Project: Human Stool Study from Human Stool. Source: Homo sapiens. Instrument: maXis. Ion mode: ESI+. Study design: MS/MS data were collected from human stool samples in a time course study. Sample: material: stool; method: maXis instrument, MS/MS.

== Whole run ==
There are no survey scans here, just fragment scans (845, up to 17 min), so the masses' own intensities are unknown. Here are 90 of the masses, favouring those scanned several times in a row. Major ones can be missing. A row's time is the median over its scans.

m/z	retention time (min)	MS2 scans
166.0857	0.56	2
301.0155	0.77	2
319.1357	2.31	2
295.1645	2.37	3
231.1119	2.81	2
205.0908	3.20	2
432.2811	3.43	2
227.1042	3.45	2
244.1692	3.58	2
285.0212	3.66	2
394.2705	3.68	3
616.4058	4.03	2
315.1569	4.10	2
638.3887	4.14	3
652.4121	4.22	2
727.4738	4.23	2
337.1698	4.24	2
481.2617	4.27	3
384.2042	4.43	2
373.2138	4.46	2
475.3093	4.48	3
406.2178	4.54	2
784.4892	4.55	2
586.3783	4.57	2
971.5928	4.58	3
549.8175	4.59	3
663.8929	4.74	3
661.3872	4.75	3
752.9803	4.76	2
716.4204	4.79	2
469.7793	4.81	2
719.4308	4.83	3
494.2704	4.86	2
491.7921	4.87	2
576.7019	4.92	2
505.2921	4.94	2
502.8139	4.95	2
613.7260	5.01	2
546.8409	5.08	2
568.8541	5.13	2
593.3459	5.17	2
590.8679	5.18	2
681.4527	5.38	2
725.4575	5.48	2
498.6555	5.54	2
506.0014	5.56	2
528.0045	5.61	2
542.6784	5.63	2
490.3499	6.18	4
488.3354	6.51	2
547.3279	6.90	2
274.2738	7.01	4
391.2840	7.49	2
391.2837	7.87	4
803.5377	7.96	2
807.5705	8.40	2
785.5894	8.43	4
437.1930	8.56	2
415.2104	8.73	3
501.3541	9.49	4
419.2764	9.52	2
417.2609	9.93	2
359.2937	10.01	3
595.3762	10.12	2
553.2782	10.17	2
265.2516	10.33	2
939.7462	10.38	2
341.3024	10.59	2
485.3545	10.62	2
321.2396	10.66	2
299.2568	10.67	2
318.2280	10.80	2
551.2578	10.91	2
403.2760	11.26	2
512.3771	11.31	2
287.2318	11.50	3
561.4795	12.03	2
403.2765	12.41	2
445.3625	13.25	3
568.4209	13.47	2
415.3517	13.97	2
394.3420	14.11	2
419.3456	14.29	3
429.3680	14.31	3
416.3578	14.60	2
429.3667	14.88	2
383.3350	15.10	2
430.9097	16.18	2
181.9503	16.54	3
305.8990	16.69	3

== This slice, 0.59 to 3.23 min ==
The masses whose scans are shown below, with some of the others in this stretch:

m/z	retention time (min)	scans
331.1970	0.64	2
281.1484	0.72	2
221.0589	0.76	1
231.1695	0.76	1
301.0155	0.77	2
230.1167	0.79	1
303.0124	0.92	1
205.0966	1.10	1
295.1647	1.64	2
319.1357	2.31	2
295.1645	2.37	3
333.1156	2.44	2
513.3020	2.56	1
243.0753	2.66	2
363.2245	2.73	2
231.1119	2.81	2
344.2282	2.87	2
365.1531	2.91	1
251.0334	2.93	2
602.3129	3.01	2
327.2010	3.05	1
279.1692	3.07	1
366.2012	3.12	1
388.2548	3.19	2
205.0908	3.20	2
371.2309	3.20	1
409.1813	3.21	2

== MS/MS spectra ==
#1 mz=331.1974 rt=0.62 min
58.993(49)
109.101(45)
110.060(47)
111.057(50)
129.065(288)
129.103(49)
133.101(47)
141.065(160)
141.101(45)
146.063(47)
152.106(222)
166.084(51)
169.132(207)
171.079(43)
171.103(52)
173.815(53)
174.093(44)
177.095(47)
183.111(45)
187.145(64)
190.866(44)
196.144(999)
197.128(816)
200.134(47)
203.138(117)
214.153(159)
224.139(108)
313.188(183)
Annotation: Likely formula C14H26N4O5 ([M+H]+, ion C14H27N4O5+).
Candidates for C14H26N4O5 [M+H]+, with the chance of each: 45% Gln-Leu-Ala, CC(C)CC(NC(=O)C(N)CCC(N)=O)C(=O)NC(C)C(=O)O; 11% Gln-Ile-Ala, CCC(C)C(NC(=O)C(N)CCC(N)=O)C(=O)NC(C)C(=O)O; 44% not listed
Peak formulas, by exact mass: m/z 313.188 C14H25N4O4+ loss of H2O; m/z 224.139 C11H18N3O2+; m/z 214.153 C10H20N3O2+; m/z 203.138 C9H19N2O3+; m/z 197.128 C10H17N2O2+; m/z 196.144 C10H18N3O+; m/z 187.145 C9H19N2O2+; m/z 183.111 C9H15N2O2+; m/z 174.093 C11H12NO+; m/z 171.103 C9H15O3+; m/z 171.079 C12H11O+; m/z 169.132 C9H17N2O+; m/z 152.106 C9H14NO+; m/z 141.101 C7H13N2O+; m/z 141.065 C6H9N2O2+; m/z 133.101 C10H13+; m/z 129.103 C6H13N2O+; m/z 129.065 C5H9N2O2+; m/z 110.060 C6H8NO+; m/z 109.101 C8H13+

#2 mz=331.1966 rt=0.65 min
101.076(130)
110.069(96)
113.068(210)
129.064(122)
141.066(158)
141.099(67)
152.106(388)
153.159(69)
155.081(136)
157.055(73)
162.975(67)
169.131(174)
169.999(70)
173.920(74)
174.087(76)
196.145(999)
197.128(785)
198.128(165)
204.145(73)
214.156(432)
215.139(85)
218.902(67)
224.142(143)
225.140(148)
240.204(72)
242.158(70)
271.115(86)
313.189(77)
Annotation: Likely formula C14H26N4O5 ([M+H]+, ion C14H27N4O5+).
Candidates for C14H26N4O5 [M+H]+, with the chance of each: 45% Gln-Leu-Ala, CC(C)CC(NC(=O)C(N)CCC(N)=O)C(=O)NC(C)C(=O)O; 11% Gln-Ile-Ala, CCC(C)C(NC(=O)C(N)CCC(N)=O)C(=O)NC(C)C(=O)O; 44% not listed
Peak formulas, by exact mass: m/z 313.189 C14H25N4O4+ loss of H2O; m/z 240.204 C13H26N3O+ loss of CHNO4; m/z 215.139 C10H19N2O3+; m/z 197.128 C10H17N2O2+; m/z 174.087 C6H12N3O3+; m/z 155.081 C7H11N2O2+; m/z 152.106 C9H14NO+; m/z 141.066 C6H9N2O2+; m/z 129.064 C5H9N2O2+

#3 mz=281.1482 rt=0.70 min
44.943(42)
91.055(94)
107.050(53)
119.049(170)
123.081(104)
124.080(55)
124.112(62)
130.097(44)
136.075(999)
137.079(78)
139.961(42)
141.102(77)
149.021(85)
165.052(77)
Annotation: Likely formula C14H20N2O4 ([M+H]+, ion C14H21N2O4+). Likely class: Carboxylic acids and derivatives.
Peak formulas, by exact mass: m/z 141.102 C7H13N2O+; m/z 136.075 C8H10NO+; m/z 124.112 C8H14N+; m/z 123.081 C8H11O+; m/z 119.049 C8H7O+; m/z 107.050 C7H7O+; m/z 91.055 C7H7+

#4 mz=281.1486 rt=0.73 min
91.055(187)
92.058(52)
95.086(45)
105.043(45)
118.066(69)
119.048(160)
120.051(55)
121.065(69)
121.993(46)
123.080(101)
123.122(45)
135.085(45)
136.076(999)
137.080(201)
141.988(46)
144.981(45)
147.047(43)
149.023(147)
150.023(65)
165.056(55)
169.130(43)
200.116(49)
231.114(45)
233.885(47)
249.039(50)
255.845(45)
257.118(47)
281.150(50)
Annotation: Likely formula C14H20N2O4 ([M+H]+, ion C14H21N2O4+). Likely class: Carboxylic acids and derivatives.
Peak formulas, by exact mass: m/z 281.150 C14H21N2O4+ (precursor); m/z 231.114 C13H15N2O2+; m/z 149.023 C8H5O3+; m/z 136.076 C8H10NO+; m/z 123.080 C8H11O+; m/z 121.065 C8H9O+; m/z 119.048 C8H7O+; m/z 118.066 C8H8N+; m/z 105.043 C6H5N2+; m/z 95.086 C7H11+; m/z 91.055 C7H7+

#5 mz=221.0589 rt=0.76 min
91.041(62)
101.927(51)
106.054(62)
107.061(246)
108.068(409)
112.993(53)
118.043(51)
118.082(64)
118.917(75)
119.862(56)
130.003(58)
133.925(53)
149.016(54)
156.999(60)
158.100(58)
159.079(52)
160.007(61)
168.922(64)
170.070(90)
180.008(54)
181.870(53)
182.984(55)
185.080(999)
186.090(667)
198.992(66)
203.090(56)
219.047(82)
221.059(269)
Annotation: Ion formula probably C10H10ClN4+.
Peak formulas, by exact mass: m/z 221.059 C10H10ClN4+ (precursor); m/z 185.080 C10H9N4+ loss of HCl; m/z 170.070 C10H8N3+ loss of H2ClN; m/z 107.061 C6H7N2+

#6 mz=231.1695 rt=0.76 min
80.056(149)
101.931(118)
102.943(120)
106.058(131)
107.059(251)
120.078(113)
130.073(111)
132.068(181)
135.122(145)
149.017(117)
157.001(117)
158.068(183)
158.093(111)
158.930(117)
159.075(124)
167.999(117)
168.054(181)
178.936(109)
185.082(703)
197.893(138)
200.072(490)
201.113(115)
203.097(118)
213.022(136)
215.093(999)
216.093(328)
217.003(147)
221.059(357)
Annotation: Ion formula probably C11H23N2O3+. A better scan would help confirm this. Some main peaks are unassigned, so the spectrum may be mixed.

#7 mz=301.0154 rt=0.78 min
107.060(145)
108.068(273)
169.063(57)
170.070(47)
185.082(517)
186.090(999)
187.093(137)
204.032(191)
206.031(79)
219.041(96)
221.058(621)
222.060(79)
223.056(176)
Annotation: Precursor loses SO3 to 221.058. Tentative formulas, best first: C10H10ClN4O3S+, score 0.15.

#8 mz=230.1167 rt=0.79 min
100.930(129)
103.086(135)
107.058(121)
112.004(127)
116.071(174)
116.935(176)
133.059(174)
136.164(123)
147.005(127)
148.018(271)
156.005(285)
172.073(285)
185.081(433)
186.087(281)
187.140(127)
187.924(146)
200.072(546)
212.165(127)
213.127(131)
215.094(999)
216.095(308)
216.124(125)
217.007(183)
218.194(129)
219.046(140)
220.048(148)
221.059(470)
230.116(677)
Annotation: Ion formula probably C14H16NO2+. Some main peaks are unassigned, so the spectrum may be mixed.

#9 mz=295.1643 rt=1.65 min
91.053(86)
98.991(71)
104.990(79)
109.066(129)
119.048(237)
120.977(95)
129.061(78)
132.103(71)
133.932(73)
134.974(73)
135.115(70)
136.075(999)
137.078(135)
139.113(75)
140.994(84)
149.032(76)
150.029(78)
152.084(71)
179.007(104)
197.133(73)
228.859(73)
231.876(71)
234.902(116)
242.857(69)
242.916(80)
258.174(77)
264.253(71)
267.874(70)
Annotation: [M+H]+ of C15H22N2O4; a weak lead is H-Tyr-Ile-OH, CCC(C)C(NC(=O)C(N)Cc1ccc(O)cc1)C(=O)O or something close to it. Likely class: Carboxylic acids and derivatives.
Peak formulas, by exact mass: m/z 149.032 C7H5N2O2+; m/z 140.994 C4HN2O4+; m/z 136.075 C8H10NO+; m/z 135.115 C10H15+; m/z 132.103 C6H14NO2+; m/z 119.048 C8H7O+; m/z 109.066 C7H9O+; m/z 91.053 C7H7+

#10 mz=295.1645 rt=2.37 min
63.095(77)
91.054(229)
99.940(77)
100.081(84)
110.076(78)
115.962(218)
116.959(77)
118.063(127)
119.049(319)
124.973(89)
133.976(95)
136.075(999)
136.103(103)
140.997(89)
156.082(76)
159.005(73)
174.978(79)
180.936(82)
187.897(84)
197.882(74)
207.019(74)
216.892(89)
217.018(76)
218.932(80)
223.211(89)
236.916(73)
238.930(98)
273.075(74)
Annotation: Ion formula probably C15H23N2O4+. Likely class: Carboxylic acids and derivatives.
Candidates for C15H22N2O4 [M+H]+, with the chance of each: 10% CCCC(C)NC(=O)NC(Cc1ccc(O)cc1)C(=O)O; 5% 3-(4-hydroxyphenyl)-2-(pentylcarbamoylamino)propanoic acid, CCCCCNC(=O)NC(Cc1ccc(O)cc1)C(=O)O; 4% CCC(CC)NC(=O)NC(Cc1ccc(O)cc1)C(=O)O; 81% not listed
Peak formulas, by exact mass: m/z 136.075 C8H10NO+; m/z 119.049 C8H7O+; m/z 91.054 C7H7+

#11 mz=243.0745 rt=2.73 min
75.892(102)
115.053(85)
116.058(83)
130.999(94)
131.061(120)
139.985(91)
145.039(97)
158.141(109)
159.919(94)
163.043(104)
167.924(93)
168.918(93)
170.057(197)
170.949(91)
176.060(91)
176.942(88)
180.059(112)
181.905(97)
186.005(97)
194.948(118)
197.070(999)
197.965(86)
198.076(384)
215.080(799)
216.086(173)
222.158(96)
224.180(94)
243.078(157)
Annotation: Likely formula C13H10N2O3 ([M+H]+, ion C13H11N2O3+). A better scan would help confirm this.
Peak formulas, by exact mass: m/z 243.078 C13H11N2O3+ (precursor); m/z 215.080 C12H11N2O2+ loss of CO; m/z 197.070 C12H9N2O+ loss of CH2O2; m/z 145.039 C8H5N2O+ loss of C5H6O2; m/z 131.061 C8H7N2+; m/z 115.053 C9H7+

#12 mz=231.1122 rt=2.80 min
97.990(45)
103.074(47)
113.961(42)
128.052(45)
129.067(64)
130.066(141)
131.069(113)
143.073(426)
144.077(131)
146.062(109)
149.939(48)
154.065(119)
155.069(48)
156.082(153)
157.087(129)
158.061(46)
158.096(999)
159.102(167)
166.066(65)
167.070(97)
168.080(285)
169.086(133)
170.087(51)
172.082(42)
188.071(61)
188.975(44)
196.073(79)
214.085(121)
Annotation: Formula C13H14N2O2, ion [M+H]+. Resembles Tetrahydroharman-3-carboxylic acid (CC1NC(C(=O)O)Cc2c1[nH]c1ccccc21) but not peak for peak; possibly an isomer. (Harmala alkaloids).
Peak formulas, by exact mass: m/z 214.085 C13H12NO2+ loss of NH3; m/z 196.073 C13H10NO+ loss of H2O + NH3; m/z 188.071 C11H10NO2+ loss of C2H5N; m/z 168.080 C12H10N+ loss of CH5NO2; m/z 158.096 C11H12N+ loss of C2H3NO2; m/z 156.082 C11H10N+ loss of C2H5NO2; m/z 154.065 C11H8N+ loss of C2H7NO2; m/z 130.066 C9H8N+

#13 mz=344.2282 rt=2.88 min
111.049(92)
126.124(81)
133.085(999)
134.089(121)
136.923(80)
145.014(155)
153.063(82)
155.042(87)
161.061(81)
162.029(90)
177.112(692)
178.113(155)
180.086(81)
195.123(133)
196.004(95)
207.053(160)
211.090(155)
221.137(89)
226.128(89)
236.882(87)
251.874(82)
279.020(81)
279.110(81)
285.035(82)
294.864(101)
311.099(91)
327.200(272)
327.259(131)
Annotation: [M+NH4]+ of C14H30O8; best candidate, uncertain: heptaethylene glycol, OCCOCCOCCOCCOCCOCCOCCO.
Candidates for C14H30O8 [M+NH4]+, with the chance of each: 58% heptaethylene glycol, OCCOCCOCCOCCOCCOCCOCCO; 42% not listed
Peak formulas, by exact mass: m/z 327.200 C14H31O8+ loss of NH3; m/z 226.128 C8H20NO6+; m/z 195.123 C8H19O5+; m/z 180.086 C6H14NO5+; m/z 177.112 C8H17O4+; m/z 161.061 C10H9O2+; m/z 145.014 C5H5O5+; m/z 133.085 C6H13O3+

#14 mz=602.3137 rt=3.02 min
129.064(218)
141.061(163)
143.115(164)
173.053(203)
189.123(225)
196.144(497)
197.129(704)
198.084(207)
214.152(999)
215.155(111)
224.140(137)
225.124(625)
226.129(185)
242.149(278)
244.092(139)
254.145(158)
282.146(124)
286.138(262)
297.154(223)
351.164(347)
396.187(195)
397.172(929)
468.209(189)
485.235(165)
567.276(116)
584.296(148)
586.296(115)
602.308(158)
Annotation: Likely formula C25H43N7O10 ([M+H]+, ion C25H44N7O10+). Likely class: Carboxylic acids and derivatives.
Peak formulas, by exact mass: m/z 602.308 C25H44N7O10+ (precursor); m/z 584.296 C25H42N7O9+ loss of H2O; m/z 567.276 C25H39N6O9+ loss of H2O + NH3; m/z 468.209 C20H30N5O8+; m/z 254.145 C7H20N5O5+; m/z 242.149 C11H20N3O3+; m/z 225.124 C11H17N2O3+; m/z 197.129 C10H17N2O2+; m/z 196.144 C10H18N3O+; m/z 189.123 C8H17N2O3+; m/z 129.064 C5H9N2O2+

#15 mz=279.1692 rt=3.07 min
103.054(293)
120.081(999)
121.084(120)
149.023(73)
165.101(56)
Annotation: [M+H]+ of C15H22N2O3; a weak lead is 2-[[(2S)-2-amino-3-phenylpropanoyl]amino]hexanoic acid, CCCCC(NC(=O)C(N)Cc1ccccc1)C(=O)O or something close to it. Likely class: Carboxylic acids and derivatives.
Peak formulas, by exact mass: m/z 165.101 C9H13N2O+; m/z 149.023 C8H5O3+; m/z 120.081 C8H10N+; m/z 103.054 C8H7+

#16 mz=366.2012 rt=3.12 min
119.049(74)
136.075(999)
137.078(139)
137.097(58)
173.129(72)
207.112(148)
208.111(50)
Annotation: Likely formula C18H27N3O5 ([M+H]+, ion C18H28N3O5+).
Candidates for C18H27N3O5 [M+H]+, with the chance of each: 12% Tyr-Ala-Leu, CC(C)CC(NC(=O)C(C)NC(=O)C(N)Cc1ccc(O)cc1)C(=O)O; 5% Ala-Tyr-Leu, CC(C)CC(NC(=O)C(Cc1ccc(O)cc1)NC(=O)C(C)N)C(=O)O; 4% Tyr-Ala-Ile, CCC(C)C(NC(=O)C(C)NC(=O)C(N)Cc1ccc(O)cc1)C(=O)O; 3% Tyr-Leu-Ala, CC(C)CC(NC(=O)C(N)Cc1ccc(O)cc1)C(=O)NC(C)C(=O)O; 3% Ala-Tyr-Ile, CCC(C)C(NC(=O)C(Cc1ccc(O)cc1)NC(=O)C(C)N)C(=O)O; 73% not listed
Peak formulas, by exact mass: m/z 208.111 C15H14N+; m/z 207.112 C11H15N2O2+; m/z 173.129 C8H17N2O2+; m/z 137.097 C9H13O+; m/z 136.075 C8H10NO+; m/z 119.049 C8H7O+

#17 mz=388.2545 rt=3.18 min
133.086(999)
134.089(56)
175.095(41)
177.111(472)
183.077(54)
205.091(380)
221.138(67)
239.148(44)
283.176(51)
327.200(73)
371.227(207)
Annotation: [M+NH4]+ of C16H34O9, probably Octaethylene glycol, OCCOCCOCCOCCOCCOCCOCCOCCO. Likely class: Organooxygen compounds.
Candidates for C16H34O9 [M+NH4]+, with the chance of each: 88% Octaethylene glycol, OCCOCCOCCOCCOCCOCCOCCOCCO; 12% not listed
Peak formulas, by exact mass: m/z 371.227 C16H35O9+ loss of NH3; m/z 327.200 C14H31O8+ (piece *OCCOCCOCCOCCOCCOCCOCCO); m/z 283.176 C12H27O7+ (piece *OCCOCCOCCOCCOCCOCCO); m/z 239.148 C10H23O6+ (piece *OCCOCCOCCOCCOCCO); m/z 177.111 C8H17O4+ (piece *CCOCCOCCOCCO); m/z 175.095 C8H15O4+; m/z 133.086 C6H13O3+ (piece *CCOCCOCCO)

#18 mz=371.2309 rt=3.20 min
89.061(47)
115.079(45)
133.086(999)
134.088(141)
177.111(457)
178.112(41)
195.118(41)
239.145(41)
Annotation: Elutes with scan 17, and together they fit one molecule, C16H34O9, as [M+NH4]+ there and [M+H]+ here. That would make the ion C16H35O9+.
Peak formulas, by exact mass: m/z 195.118 C15H15+; m/z 177.111 C8H17O4+; m/z 133.086 C6H13O3+; m/z 89.061 C4H9O2+

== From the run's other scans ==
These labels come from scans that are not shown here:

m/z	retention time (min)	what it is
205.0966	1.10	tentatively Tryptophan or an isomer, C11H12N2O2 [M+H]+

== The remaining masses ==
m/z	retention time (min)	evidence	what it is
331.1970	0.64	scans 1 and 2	probably C14H26N4O5 [M+H]+
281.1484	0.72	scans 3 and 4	probably C14H20N2O4 [M+H]+
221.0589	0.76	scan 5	tentatively C10H10ClN4+
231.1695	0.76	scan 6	tentatively C11H23N2O3+ (the spectrum may be mixed)
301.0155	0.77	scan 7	unassigned
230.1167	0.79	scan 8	tentatively C14H16NO2+ (the spectrum may be mixed)
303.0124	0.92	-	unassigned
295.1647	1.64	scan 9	tentatively H-Tyr-Ile-OH or an isomer, C15H22N2O4 [M+H]+
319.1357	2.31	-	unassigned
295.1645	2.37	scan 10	tentatively C15H23N2O4+
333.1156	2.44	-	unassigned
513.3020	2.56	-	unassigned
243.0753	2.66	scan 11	probably C13H10N2O3 [M+H]+
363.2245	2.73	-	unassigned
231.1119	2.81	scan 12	tentatively Tetrahydroharman-3-carboxylic acid or an isomer, C13H14N2O2 [M+H]+
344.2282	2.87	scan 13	tentatively heptaethylene glycol, C14H30O8 [M+NH4]+, usually a lab contaminant
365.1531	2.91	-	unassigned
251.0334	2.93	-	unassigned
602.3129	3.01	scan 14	probably C25H43N7O10 [M+H]+
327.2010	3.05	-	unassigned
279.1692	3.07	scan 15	tentatively 2-[[(2S)-2-amino-3-phenylpropanoyl]amino]hexanoic acid or an isomer, C15H22N2O3 [M+H]+
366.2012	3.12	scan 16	probably C18H27N3O5 [M+H]+
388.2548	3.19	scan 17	likely Octaethylene glycol, C16H34O9 [M+NH4]+, usually a lab contaminant
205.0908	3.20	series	likely an ethoxylated polymer, in a series 44.026 Da apart in neutral mass
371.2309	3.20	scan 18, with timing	probably [M+H]+ of the molecule that gives 388.2548 (likely Octaethylene glycol), usually a lab contaminant
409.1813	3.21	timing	probably [M+K]+ of the molecule that gives 388.2548 (likely Octaethylene glycol), usually a lab contaminant

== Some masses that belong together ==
- At 3.19 min, 3 masses probably come from one molecule, likely Octaethylene glycol (C16H34O9), usually a lab contaminant: 388.2548 [M+NH4]+, 371.2309 [M+H]+ and 409.1813 [M+K]+.